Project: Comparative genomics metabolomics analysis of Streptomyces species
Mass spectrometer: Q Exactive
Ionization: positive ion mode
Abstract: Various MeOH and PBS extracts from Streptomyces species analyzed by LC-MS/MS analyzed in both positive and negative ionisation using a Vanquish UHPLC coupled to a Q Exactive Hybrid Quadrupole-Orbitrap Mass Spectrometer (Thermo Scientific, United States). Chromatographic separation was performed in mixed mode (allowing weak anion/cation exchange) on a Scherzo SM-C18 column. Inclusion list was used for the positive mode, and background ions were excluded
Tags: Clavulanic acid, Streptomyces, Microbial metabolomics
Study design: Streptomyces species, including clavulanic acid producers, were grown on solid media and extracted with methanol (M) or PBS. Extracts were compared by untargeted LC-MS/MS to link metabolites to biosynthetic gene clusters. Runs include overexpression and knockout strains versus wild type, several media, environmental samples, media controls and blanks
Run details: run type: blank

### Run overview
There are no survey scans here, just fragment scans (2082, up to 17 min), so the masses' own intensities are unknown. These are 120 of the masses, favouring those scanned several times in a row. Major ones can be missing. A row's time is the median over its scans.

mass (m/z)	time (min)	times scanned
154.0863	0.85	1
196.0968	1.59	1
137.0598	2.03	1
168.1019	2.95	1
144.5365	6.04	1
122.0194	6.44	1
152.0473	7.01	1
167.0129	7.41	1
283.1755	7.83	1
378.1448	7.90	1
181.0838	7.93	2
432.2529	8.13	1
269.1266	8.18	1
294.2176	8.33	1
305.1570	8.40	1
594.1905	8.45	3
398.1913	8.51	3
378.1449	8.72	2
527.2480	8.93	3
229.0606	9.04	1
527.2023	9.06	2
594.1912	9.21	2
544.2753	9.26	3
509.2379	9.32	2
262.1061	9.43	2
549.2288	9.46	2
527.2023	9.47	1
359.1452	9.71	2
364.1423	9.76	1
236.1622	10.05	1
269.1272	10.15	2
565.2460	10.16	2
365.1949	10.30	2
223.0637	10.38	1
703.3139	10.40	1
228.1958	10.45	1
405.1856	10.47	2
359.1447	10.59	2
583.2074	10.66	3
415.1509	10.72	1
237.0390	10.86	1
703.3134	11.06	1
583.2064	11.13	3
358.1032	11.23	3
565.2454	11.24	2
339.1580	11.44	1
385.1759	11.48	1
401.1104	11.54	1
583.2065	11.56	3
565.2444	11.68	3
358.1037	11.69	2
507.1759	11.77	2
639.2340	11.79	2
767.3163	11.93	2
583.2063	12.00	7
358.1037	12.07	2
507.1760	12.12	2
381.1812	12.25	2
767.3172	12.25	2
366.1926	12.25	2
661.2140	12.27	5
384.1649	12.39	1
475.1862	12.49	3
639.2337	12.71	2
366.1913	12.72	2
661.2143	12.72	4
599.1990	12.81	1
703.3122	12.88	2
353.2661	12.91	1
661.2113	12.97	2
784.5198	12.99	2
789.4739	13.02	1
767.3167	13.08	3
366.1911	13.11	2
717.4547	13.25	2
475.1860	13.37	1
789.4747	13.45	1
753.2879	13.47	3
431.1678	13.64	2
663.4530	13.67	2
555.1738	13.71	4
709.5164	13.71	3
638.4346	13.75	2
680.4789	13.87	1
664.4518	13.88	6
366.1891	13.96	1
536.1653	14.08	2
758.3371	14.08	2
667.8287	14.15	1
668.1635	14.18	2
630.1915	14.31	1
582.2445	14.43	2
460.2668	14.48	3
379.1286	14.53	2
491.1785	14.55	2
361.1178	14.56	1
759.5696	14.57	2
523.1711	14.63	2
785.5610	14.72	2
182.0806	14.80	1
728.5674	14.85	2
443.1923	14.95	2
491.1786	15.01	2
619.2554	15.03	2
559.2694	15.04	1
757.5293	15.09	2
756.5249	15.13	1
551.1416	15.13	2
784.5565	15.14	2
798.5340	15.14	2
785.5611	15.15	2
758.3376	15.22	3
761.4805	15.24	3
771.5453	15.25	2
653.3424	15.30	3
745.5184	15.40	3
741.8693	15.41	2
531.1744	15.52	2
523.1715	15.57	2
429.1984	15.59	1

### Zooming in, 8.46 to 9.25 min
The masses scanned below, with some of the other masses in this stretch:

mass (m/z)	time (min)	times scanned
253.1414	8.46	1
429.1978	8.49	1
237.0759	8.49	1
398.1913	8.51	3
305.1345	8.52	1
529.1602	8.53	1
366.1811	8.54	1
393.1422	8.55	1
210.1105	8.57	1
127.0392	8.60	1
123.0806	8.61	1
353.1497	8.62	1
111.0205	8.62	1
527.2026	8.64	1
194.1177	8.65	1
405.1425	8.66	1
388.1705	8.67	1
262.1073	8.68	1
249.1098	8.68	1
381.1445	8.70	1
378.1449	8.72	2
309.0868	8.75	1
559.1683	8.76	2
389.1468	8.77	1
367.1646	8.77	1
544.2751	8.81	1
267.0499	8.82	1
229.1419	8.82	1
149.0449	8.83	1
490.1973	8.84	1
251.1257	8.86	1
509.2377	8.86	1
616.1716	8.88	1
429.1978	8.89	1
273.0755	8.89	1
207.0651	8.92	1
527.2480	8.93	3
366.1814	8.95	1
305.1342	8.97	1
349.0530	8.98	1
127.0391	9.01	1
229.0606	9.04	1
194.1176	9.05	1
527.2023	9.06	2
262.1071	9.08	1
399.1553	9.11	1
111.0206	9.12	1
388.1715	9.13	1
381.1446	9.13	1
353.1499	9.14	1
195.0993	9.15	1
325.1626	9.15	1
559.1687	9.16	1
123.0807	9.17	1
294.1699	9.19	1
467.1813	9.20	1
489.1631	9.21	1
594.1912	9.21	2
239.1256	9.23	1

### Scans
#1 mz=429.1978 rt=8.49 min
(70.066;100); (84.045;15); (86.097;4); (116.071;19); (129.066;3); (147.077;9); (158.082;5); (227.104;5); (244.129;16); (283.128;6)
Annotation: Likely formula C18H28N4O8 ([M+H]+, ion C18H29N4O8+).
Peaks:
  m/z 244.129 C10H18N3O4+
  m/z 227.104 C10H15N2O4+
  m/z 158.082 C7H12NO3+
  m/z 147.077 C5H11N2O3+
  m/z 116.071 C5H10NO2+
  m/z 84.045 C4H6NO+
  m/z 70.066 C4H8N+

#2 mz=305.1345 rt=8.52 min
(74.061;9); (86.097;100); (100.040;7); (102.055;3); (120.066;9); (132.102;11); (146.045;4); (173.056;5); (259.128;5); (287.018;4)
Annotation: Likely formula C12H20N2O7 ([M+H]+, ion C12H21N2O7+). Class: Carboxylic acids and derivatives.
Peaks:
  m/z 173.056 C6H9N2O4+
  m/z 132.102 C6H14NO2+
  m/z 120.066 C4H10NO3+
  m/z 100.040 C4H6NO2+
  m/z 86.097 C5H12N+
  m/z 74.061 C3H8NO+

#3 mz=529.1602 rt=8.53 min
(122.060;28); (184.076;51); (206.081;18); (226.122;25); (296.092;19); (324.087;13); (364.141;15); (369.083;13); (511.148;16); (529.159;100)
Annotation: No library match. Formula candidates: C27H26N2NaO8+, score 0.10. Low-mass fragments fit 122.060 C7H8NO+.

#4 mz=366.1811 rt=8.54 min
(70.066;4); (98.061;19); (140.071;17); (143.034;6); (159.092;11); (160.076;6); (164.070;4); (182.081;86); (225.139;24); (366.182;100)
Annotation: Best formula C21H23N3O3 as [M+H]+; not identified further.
Peaks:
  m/z 366.182 C21H24N3O3+ precursor
  m/z 225.139 C15H17N2+
  m/z 182.081 C9H12NO3+
  m/z 164.070 C9H10NO2+
  m/z 160.076 C10H10NO+
  m/z 159.092 C10H11N2+
  m/z 140.071 C7H10NO2+
  m/z 98.061 C5H8NO+
  m/z 70.066 C4H8N+

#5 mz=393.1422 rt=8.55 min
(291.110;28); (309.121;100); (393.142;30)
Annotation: Likely formula C20H22N2O5 ([M+Na]+, ion C20H22N2NaO5+).
Peaks:
  m/z 393.142 C20H22N2NaO5+ precursor
  m/z 309.121 C16H18N2NaO3+ loss of C4H4O2
  m/z 291.110 C16H16N2NaO2+
Ranked candidates for C20H22N2O5 [M+Na]+:
  Speradine D, CC(=O)CC(=O)N1C(=O)C2C(Cc3cccc4c3C2(O)C(=O)N4C)C1(C)C, p=46%
  other, p=54%

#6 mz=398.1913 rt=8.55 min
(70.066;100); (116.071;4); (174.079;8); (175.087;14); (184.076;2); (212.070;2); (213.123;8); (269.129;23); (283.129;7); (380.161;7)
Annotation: Likely formula C18H27N3O7 ([M+H]+, ion C18H28N3O7+).
Peaks:
  m/z 283.129 C13H19N2O5+
  m/z 269.129 C16H17N2O2+
  m/z 213.123 C10H17N2O3+
  m/z 175.087 C10H11N2O+
  m/z 70.066 C4H8N+

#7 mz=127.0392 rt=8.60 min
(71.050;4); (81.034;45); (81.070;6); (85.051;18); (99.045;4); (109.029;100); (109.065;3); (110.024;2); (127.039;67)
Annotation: Composition C6H7O3+; not identified further.
Peaks:
  m/z 127.039 C6H7O3+ precursor
  m/z 109.029 C6H5O2+ loss of H2O
  m/z 99.045 C5H7O2+ loss of CO
  m/z 81.034 C5H5O+ loss of CH2O2
  m/z 71.050 C4H7O+ loss of C2O2

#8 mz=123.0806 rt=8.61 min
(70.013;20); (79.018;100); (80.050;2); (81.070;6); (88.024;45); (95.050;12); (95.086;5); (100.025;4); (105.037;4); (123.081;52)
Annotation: Likely formula C8H10O ([M+H]+, ion C8H11O+).
Peaks:
  m/z 123.081 C8H11O+ precursor
  m/z 95.086 C7H11+ loss of CO
  m/z 95.050 C6H7O+ loss of C2H4
  m/z 81.070 C6H9+ loss of C2H2O
  m/z 79.018 C5H3O+ loss of C3H8

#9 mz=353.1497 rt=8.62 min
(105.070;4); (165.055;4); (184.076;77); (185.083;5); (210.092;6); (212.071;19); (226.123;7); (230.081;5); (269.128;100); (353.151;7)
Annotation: Best formula C20H20N2O4 as [M+H]+; not identified further.
Peaks:
  m/z 353.151 C20H21N2O4+ precursor
  m/z 269.128 C16H17N2O2+ loss of C4H4O2
  m/z 230.081 C13H12NO3+
  m/z 226.123 C15H16NO+
  m/z 212.071 C13H10NO2+
  m/z 210.092 C14H12NO+
  m/z 184.076 C12H10NO+

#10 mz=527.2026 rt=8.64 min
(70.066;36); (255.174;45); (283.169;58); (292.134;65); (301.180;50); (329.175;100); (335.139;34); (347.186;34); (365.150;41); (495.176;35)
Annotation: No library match. Formula candidates: C27H31N2O9+, score 0.35. Neutral losses: C6H10O5 to 365.150. Low-mass fragments fit 70.066 C4H8N+.

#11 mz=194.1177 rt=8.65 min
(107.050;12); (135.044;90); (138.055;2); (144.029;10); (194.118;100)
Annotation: Composition C11H16NO2+; not identified further.
Peaks:
  m/z 194.118 C11H16NO2+ precursor
  m/z 135.044 C8H7O2+ loss of C3H9N
  m/z 107.050 C7H7O+ loss of C4H9NO

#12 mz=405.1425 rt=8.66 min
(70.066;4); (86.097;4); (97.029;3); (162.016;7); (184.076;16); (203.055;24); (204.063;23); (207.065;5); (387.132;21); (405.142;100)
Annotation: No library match. Formula candidates: C16H26N2O8P+, score 0.09. Low-mass fragments fit 97.029 C5H5O2+, 86.097 C5H12N+, 70.066 C4H8N+.

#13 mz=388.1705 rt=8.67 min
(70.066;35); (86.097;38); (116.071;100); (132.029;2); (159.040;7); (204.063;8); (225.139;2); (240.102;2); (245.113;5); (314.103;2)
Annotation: Likely formula C16H25N3O8 ([M+H]+, ion C16H26N3O8+).
Peaks:
  m/z 245.113 C10H17N2O5+
  m/z 159.040 C5H7N2O4+
  m/z 116.071 C5H10NO2+
  m/z 86.097 C5H12N+
  m/z 70.066 C4H8N+

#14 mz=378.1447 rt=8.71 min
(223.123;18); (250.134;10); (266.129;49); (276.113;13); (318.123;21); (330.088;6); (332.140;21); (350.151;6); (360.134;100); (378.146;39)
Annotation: Likely formula C21H19N3O4 ([M+H]+, ion C21H20N3O4+).
Peaks:
  m/z 378.146 C21H20N3O4+ precursor
  m/z 360.134 C21H18N3O3+ loss of H2O
  m/z 350.151 C20H20N3O3+ loss of CO
  m/z 332.140 C20H18N3O2+ loss of CH2O2
  m/z 330.088 C19H12N3O3+
  m/z 318.123 C19H16N3O2+ loss of C2H4O2
  m/z 276.113 C17H14N3O+
  m/z 266.129 C16H16N3O+
  m/z 250.134 C16H16N3+
  m/z 223.123 C15H15N2+

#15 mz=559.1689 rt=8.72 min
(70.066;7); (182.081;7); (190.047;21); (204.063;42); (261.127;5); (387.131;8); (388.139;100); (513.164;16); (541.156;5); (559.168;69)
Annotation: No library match. Formula candidates: C28H28N2NaO9+, score 0.45. Neutral losses: CH2O2 to 513.164. Low-mass fragments fit 70.066 C4H8N+.

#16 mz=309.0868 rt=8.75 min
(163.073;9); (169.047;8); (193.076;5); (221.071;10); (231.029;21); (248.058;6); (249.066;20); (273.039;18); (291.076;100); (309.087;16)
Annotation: Likely formula C17H12N2O4 ([M+H]+, ion C17H13N2O4+).
Peaks:
  m/z 309.087 C17H13N2O4+ precursor
  m/z 291.076 C17H11N2O3+ loss of H2O
  m/z 249.066 C15H9N2O2+ loss of C2H4O2
  m/z 221.071 C14H9N2O+ loss of C3H4O3
  m/z 193.076 C13H9N2+
Ranked candidates for C17H12N2O4 [M+H]+:
  Flazin, O=C(O)c1cc2c([nH]c3ccccc32)c(-c2ccc(CO)o2)n1, p=43%
  Chaetominedione, O=c1[nH]c(=O)c(-c2ccc(CO)o2)c2[nH]c3ccccc3cc1-2, p=8%
  O=C(O)CN1C(=O)c2ccccc2N2C(=O)c3ccccc3C12, p=4%
  other, p=45%

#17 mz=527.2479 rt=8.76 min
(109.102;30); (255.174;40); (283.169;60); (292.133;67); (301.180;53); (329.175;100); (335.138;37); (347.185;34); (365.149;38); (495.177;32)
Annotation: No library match. No confident formula. Neutral losses: C6H12O6 to 347.185. Low-mass fragments fit 109.102 C8H13+.

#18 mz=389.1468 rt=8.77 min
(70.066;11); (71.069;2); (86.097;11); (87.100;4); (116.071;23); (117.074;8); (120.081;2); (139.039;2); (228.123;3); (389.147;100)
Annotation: Likely formula C21H22N2O4 ([M+Na]+, ion C21H22N2NaO4+). This ion alone may not settle the call.
Peaks:
  m/z 389.147 C21H22N2NaO4+ precursor
  m/z 228.123 C11H18NO4+
  m/z 139.039 C7H7O3+
  m/z 120.081 C8H10N+
  m/z 116.071 C5H10NO2+
  m/z 86.097 C5H12N+
  m/z 70.066 C4H8N+

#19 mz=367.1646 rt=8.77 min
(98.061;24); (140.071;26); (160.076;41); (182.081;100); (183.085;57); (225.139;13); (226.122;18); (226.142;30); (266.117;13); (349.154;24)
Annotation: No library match. Formula candidates: C13H27N4O6S+, score 0.25. Neutral losses: H2O to 349.154. Low-mass fragments fit 98.061 C5H8NO+.

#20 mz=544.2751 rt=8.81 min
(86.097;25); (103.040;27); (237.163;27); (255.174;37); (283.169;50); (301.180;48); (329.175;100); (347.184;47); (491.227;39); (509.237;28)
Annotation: Composition C26H42NO11+; not identified further.
Peaks:
  m/z 301.180 C19H25O3+
  m/z 283.169 C19H23O2+
  m/z 255.174 C18H23O+
  m/z 103.040 C4H7O3+

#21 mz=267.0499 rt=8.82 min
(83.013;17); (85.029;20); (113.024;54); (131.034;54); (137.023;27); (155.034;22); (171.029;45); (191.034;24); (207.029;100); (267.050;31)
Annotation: Ion formula probably C12H11O7+.
Peaks:
  m/z 267.050 C12H11O7+ precursor
  m/z 207.029 C10H7O5+ loss of C2H4O2
  m/z 191.034 C10H7O4+ loss of C2H4O3
  m/z 171.029 C7H7O5+ loss of C5H4O2
  m/z 155.034 C7H7O4+
  m/z 137.023 C7H5O3+
  m/z 131.034 C5H7O4+
  m/z 113.024 C5H5O3+
  m/z 85.029 C4H5O2+
  m/z 83.013 C4H3O2+

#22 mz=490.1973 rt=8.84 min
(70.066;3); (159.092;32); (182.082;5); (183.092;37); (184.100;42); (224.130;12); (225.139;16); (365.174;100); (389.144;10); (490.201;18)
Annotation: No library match. Formula candidates: C27H28N3O6+, score 0.40. Low-mass fragments fit 159.092 C10H11N2+.

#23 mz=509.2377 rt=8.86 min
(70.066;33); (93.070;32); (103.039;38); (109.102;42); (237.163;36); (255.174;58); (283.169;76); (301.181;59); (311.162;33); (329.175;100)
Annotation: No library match. No confident formula. Neutral losses: C6H12O6 to 329.175. Low-mass fragments fit 109.102 C8H13+, 103.039 C4H7O3+, 93.070 C7H9+, 70.066 C4H8N+.

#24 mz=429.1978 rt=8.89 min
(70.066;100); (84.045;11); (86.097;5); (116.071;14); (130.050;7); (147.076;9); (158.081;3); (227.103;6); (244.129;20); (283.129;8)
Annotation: Likely formula C18H28N4O8 ([M+H]+, ion C18H29N4O8+). Class: Carboxylic acids and derivatives.
Peaks:
  m/z 283.129 C13H19N2O5+
  m/z 244.129 C10H18N3O4+
  m/z 227.103 C10H15N2O4+
  m/z 147.076 C5H11N2O3+
  m/z 130.050 C5H8NO3+
  m/z 116.071 C5H10NO2+
  m/z 86.097 C5H12N+
  m/z 84.045 C4H6NO+
  m/z 70.066 C4H8N+

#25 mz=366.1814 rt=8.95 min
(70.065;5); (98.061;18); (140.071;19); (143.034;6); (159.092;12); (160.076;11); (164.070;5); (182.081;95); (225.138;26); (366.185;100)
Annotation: Ion C21H24N3O3+; neutral C21H23N3O3, RDBE 12; structure open.
Peaks:
  m/z 366.185 C21H24N3O3+ precursor
  m/z 225.138 C15H17N2+
  m/z 182.081 C9H12NO3+
  m/z 164.070 C9H10NO2+
  m/z 160.076 C10H10NO+
  m/z 159.092 C10H11N2+
  m/z 140.071 C7H10NO2+
  m/z 98.061 C5H8NO+
  m/z 70.065 C4H8N+

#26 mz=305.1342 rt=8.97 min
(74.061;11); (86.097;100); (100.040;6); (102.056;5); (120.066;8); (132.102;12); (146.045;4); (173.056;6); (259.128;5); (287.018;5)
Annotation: Likely formula C12H20N2O7 ([M+H]+, ion C12H21N2O7+). Class: Carboxylic acids and derivatives.
Peaks:
  m/z 173.056 C6H9N2O4+
  m/z 132.102 C6H14NO2+
  m/z 120.066 C4H10NO3+
  m/z 102.056 C4H8NO2+
  m/z 100.040 C4H6NO2+
  m/z 86.097 C5H12N+
  m/z 74.061 C3H8NO+

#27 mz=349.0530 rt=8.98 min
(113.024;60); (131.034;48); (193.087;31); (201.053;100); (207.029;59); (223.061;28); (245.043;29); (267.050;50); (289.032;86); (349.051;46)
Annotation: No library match. Formula candidates: C14H14NaO9+, score 0.40. Neutral losses: C2H4O2 to 289.032. Low-mass fragments fit 131.034 C5H7O4+, 113.024 C5H5O3+.

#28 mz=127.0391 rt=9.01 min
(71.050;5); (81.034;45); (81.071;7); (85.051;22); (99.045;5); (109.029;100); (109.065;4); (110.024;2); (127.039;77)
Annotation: Composition C6H7O3+; not identified further.
Peaks:
  m/z 127.039 C6H7O3+ precursor
  m/z 109.029 C6H5O2+ loss of H2O
  m/z 99.045 C5H7O2+ loss of CO
  m/z 81.034 C5H5O+ loss of CH2O2
  m/z 71.050 C4H7O+ loss of C2O2

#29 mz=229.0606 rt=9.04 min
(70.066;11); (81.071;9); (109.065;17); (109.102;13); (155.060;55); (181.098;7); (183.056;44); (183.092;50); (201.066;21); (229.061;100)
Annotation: Likely formula C12H8N2O3 ([M+H]+, ion C12H9N2O3+).
Peaks:
  m/z 229.061 C12H9N2O3+ precursor
  m/z 201.066 C11H9N2O2+ loss of CO
  m/z 183.056 C11H7N2O+ loss of CH2O2
  m/z 155.060 C10H7N2+ loss of C2H2O3
Ranked candidates for C12H8N2O3 [M+H]+:
  1-hydroxy-9H-pyrido[3,4-b]indole-3-carboxylic acid, O=C(O)c1cc2c([nH]c3ccccc32)c(O)n1, p=18%
  other, p=82%

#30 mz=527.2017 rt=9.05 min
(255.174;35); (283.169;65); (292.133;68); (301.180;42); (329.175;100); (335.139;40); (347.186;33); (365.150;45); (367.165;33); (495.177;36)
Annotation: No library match. No confident formula. Neutral losses: CH4O to 495.177, C6H10O5 to 365.150.

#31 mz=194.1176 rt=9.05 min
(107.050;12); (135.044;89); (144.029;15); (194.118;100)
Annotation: Composition C11H16NO2+; not identified further.
Peaks:
  m/z 194.118 C11H16NO2+ precursor
  m/z 135.044 C8H7O2+ loss of C3H9N
  m/z 107.050 C7H7O+ loss of C4H9NO

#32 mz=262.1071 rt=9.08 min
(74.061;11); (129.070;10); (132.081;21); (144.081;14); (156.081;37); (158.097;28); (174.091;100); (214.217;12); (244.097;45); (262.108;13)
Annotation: Likely formula C14H15NO4 ([M+H]+, ion C14H16NO4+).
Peaks:
  m/z 262.108 C14H16NO4+ precursor
  m/z 244.097 C14H14NO3+ loss of H2O
  m/z 174.091 C11H12NO+ loss of C3H4O3
  m/z 158.097 C11H12N+
  m/z 156.081 C11H10N+
  m/z 144.081 C10H10N+
  m/z 132.081 C9H10N+
  m/z 129.070 C10H9+
  m/z 74.061 C3H8NO+

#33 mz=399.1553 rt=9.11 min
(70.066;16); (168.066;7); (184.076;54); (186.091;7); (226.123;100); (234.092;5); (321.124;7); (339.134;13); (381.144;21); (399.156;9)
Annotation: Ion C21H23N2O6+; neutral C21H22N2O6, RDBE 12; structure open.
Peaks:
  m/z 399.156 C21H23N2O6+ precursor
  m/z 381.144 C21H21N2O5+ loss of H2O
  m/z 339.134 C19H19N2O4+ loss of C2H4O2
  m/z 321.124 C19H17N2O3+ loss of C2H6O3
  m/z 234.092 C16H12NO+
  m/z 226.123 C15H16NO+
  m/z 186.091 C12H12NO+
  m/z 184.076 C12H10NO+
  m/z 168.066 C8H10NO3+
  m/z 70.066 C4H8N+

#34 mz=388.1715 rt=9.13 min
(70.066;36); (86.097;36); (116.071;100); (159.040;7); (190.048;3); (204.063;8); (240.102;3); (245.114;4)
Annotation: Likely formula C16H25N3O8 ([M+H]+, ion C16H26N3O8+). Class: Carboxylic acids and derivatives.
Peaks:
  m/z 245.114 C10H17N2O5+
  m/z 159.040 C5H7N2O4+
  m/z 116.071 C5H10NO2+
  m/z 86.097 C5H12N+
  m/z 70.066 C4H8N+

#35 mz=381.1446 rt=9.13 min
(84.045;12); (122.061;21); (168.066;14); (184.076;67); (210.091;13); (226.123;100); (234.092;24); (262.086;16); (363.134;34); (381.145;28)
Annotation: Precursor ion composition C21H21N2O5+; no structure assigned.
Peaks:
  m/z 381.145 C21H21N2O5+ precursor
  m/z 363.134 C21H19N2O4+ loss of H2O
  m/z 262.086 C17H12NO2+
  m/z 234.092 C16H12NO+
  m/z 226.123 C15H16NO+
  m/z 210.091 C14H12NO+
  m/z 184.076 C12H10NO+
  m/z 168.066 C8H10NO3+
  m/z 122.061 C7H8NO+
  m/z 84.045 C4H6NO+

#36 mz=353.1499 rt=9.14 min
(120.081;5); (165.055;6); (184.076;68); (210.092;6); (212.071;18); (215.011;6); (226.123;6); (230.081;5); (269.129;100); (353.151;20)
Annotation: Formula C20H20N2O4 ([M+H]+), rings plus double bonds: 12. No structure assigned.
Peaks:
  m/z 353.151 C20H21N2O4+ precursor
  m/z 269.129 C16H17N2O2+ loss of C4H4O2
  m/z 230.081 C13H12NO3+
  m/z 226.123 C15H16NO+
  m/z 212.071 C13H10NO2+
  m/z 210.092 C14H12NO+
  m/z 184.076 C12H10NO+
  m/z 165.055 C9H9O3+
  m/z 120.081 C8H10N+

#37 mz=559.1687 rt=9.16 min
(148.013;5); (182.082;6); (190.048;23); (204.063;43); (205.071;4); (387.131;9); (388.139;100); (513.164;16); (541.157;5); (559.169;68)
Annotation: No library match. Formula candidates: C28H28N2NaO9+, score 0.48. Neutral losses: CH2O2 to 513.164.

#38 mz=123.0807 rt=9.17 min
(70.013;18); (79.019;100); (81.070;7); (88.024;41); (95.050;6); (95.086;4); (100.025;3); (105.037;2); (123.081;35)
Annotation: Likely formula C8H10O ([M+H]+, ion C8H11O+).
Peaks:
  m/z 123.081 C8H11O+ precursor
  m/z 95.086 C7H11+ loss of CO
  m/z 95.050 C6H7O+ loss of C2H4
  m/z 81.070 C6H9+ loss of C2H2O
  m/z 79.019 C5H3O+ loss of C3H8

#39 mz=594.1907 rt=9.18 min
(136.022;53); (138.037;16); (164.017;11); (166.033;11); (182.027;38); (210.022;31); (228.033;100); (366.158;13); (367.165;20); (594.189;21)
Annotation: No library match. Formula candidates: C30H32N3O8S+, score 0.15.

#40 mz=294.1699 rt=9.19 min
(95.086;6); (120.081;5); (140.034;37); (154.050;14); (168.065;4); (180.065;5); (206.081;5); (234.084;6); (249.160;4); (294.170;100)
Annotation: Composition C16H24NO4+; not identified further.
Peaks:
  m/z 294.170 C16H24NO4+ precursor
  m/z 180.065 C9H10NO3+
  m/z 168.065 C8H10NO3+
  m/z 154.050 C7H8NO3+
  m/z 140.034 C6H6NO3+
  m/z 120.081 C8H10N+
  m/z 95.086 C7H11+

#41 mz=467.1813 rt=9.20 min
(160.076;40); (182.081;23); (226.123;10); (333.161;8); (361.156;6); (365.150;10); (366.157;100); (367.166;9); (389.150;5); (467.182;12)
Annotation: Likely formula C25H26N2O7 ([M+H]+, ion C25H27N2O7+). This ion alone may not settle the call.
Peaks:
  m/z 467.182 C25H27N2O7+ precursor
  m/z 389.150 C23H21N2O4+ loss of C2H6O3
  m/z 367.166 C21H23N2O4+
  m/z 366.157 C21H22N2O4+•
  m/z 365.150 C21H21N2O4+
  m/z 361.156 C22H21N2O3+
  m/z 333.161 C21H21N2O2+
  m/z 226.123 C15H16NO+
  m/z 182.081 C9H12NO3+
  m/z 160.076 C10H10NO+

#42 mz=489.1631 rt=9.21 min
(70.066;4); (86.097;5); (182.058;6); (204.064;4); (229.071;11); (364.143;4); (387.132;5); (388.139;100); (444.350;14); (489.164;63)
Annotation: Likely formula C25H26N2O7 ([M+Na]+, ion C25H26N2NaO7+).
Peaks:
  m/z 489.164 C25H26N2NaO7+ precursor
  m/z 388.139 C20H22NO7+
  m/z 387.132 C21H20N2NaO4+
  m/z 229.071 C10H13O6+
  m/z 204.064 C9H11NNaO3+
  m/z 182.058 C10H9NNaO+
  m/z 86.097 C5H12N+
  m/z 70.066 C4H8N+

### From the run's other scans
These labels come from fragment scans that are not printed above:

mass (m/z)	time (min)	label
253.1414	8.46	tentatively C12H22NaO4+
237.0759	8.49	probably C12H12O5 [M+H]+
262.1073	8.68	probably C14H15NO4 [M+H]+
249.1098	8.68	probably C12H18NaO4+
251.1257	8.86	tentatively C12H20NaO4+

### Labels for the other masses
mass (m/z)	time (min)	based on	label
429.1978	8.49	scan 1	probably C18H28N4O8 [M+H]+
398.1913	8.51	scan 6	probably C18H27N3O7 [M+H]+
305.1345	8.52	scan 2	probably C12H20N2O7 [M+H]+
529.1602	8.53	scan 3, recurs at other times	unlabelled (perhaps background, or a peak's tail)
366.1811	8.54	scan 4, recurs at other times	probably C21H23N3O3 [M+H]+ (perhaps background, or a peak's tail)
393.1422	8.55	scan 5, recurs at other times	probably C20H22N2O5 [M+Na]+ (perhaps background, or a peak's tail)
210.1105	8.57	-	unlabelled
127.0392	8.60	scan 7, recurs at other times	C6H7O3+ (perhaps background, or a peak's tail)
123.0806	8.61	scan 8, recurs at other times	probably C8H10O [M+H]+ (perhaps background, or a peak's tail)
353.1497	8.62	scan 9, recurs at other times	probably C20H20N2O4 [M+H]+ (perhaps background, or a peak's tail)
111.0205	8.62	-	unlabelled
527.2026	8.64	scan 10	unlabelled
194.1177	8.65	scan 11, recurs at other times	C11H16NO2+ (perhaps background, or a peak's tail)
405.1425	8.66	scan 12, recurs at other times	unlabelled (perhaps background, or a peak's tail)
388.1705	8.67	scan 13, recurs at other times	probably C16H25N3O8 [M+H]+ (perhaps background, or a peak's tail)
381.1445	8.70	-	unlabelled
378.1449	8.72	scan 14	probably C21H19N3O4 [M+H]+
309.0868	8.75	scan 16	probably C17H12N2O4 [M+H]+
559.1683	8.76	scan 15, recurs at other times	unlabelled (perhaps background, or a peak's tail)
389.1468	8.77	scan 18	probably C21H22N2O4 [M+Na]+
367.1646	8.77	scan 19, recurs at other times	unlabelled (perhaps background, or a peak's tail)
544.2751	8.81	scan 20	C26H42NO11+
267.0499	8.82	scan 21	tentatively C12H11O7+
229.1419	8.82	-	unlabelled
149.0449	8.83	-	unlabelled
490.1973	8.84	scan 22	unlabelled
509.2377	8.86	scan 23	unlabelled
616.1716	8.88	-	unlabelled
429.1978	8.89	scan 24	probably C18H28N4O8 [M+H]+
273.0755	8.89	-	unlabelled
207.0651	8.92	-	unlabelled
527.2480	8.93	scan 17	unlabelled
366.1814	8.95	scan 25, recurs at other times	C21H24N3O3+ (perhaps background, or a peak's tail)
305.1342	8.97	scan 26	probably C12H20N2O7 [M+H]+
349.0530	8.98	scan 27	unlabelled
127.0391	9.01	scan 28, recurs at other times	C6H7O3+ (perhaps background, or a peak's tail)
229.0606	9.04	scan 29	probably C12H8N2O3 [M+H]+
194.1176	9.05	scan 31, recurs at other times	C11H16NO2+ (perhaps background, or a peak's tail)
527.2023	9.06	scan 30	unlabelled
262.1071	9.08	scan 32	probably C14H15NO4 [M+H]+
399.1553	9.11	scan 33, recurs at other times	C21H23N2O6+ (perhaps background, or a peak's tail)
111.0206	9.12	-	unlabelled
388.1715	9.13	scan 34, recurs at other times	probably C16H25N3O8 [M+H]+ (perhaps background, or a peak's tail)
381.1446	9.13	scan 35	C21H21N2O5+
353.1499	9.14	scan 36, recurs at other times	probably C20H20N2O4 [M+H]+ (perhaps background, or a peak's tail)
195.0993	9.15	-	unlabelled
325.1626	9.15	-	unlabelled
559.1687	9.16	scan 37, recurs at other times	unlabelled (perhaps background, or a peak's tail)
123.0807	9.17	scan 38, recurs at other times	probably C8H10O [M+H]+ (perhaps background, or a peak's tail)
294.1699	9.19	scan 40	C16H24NO4+
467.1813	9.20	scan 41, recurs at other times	probably C25H26N2O7 [M+H]+ (perhaps background, or a peak's tail)
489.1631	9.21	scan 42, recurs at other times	probably C25H26N2O7 [M+Na]+ (perhaps background, or a peak's tail)
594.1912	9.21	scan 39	unlabelled
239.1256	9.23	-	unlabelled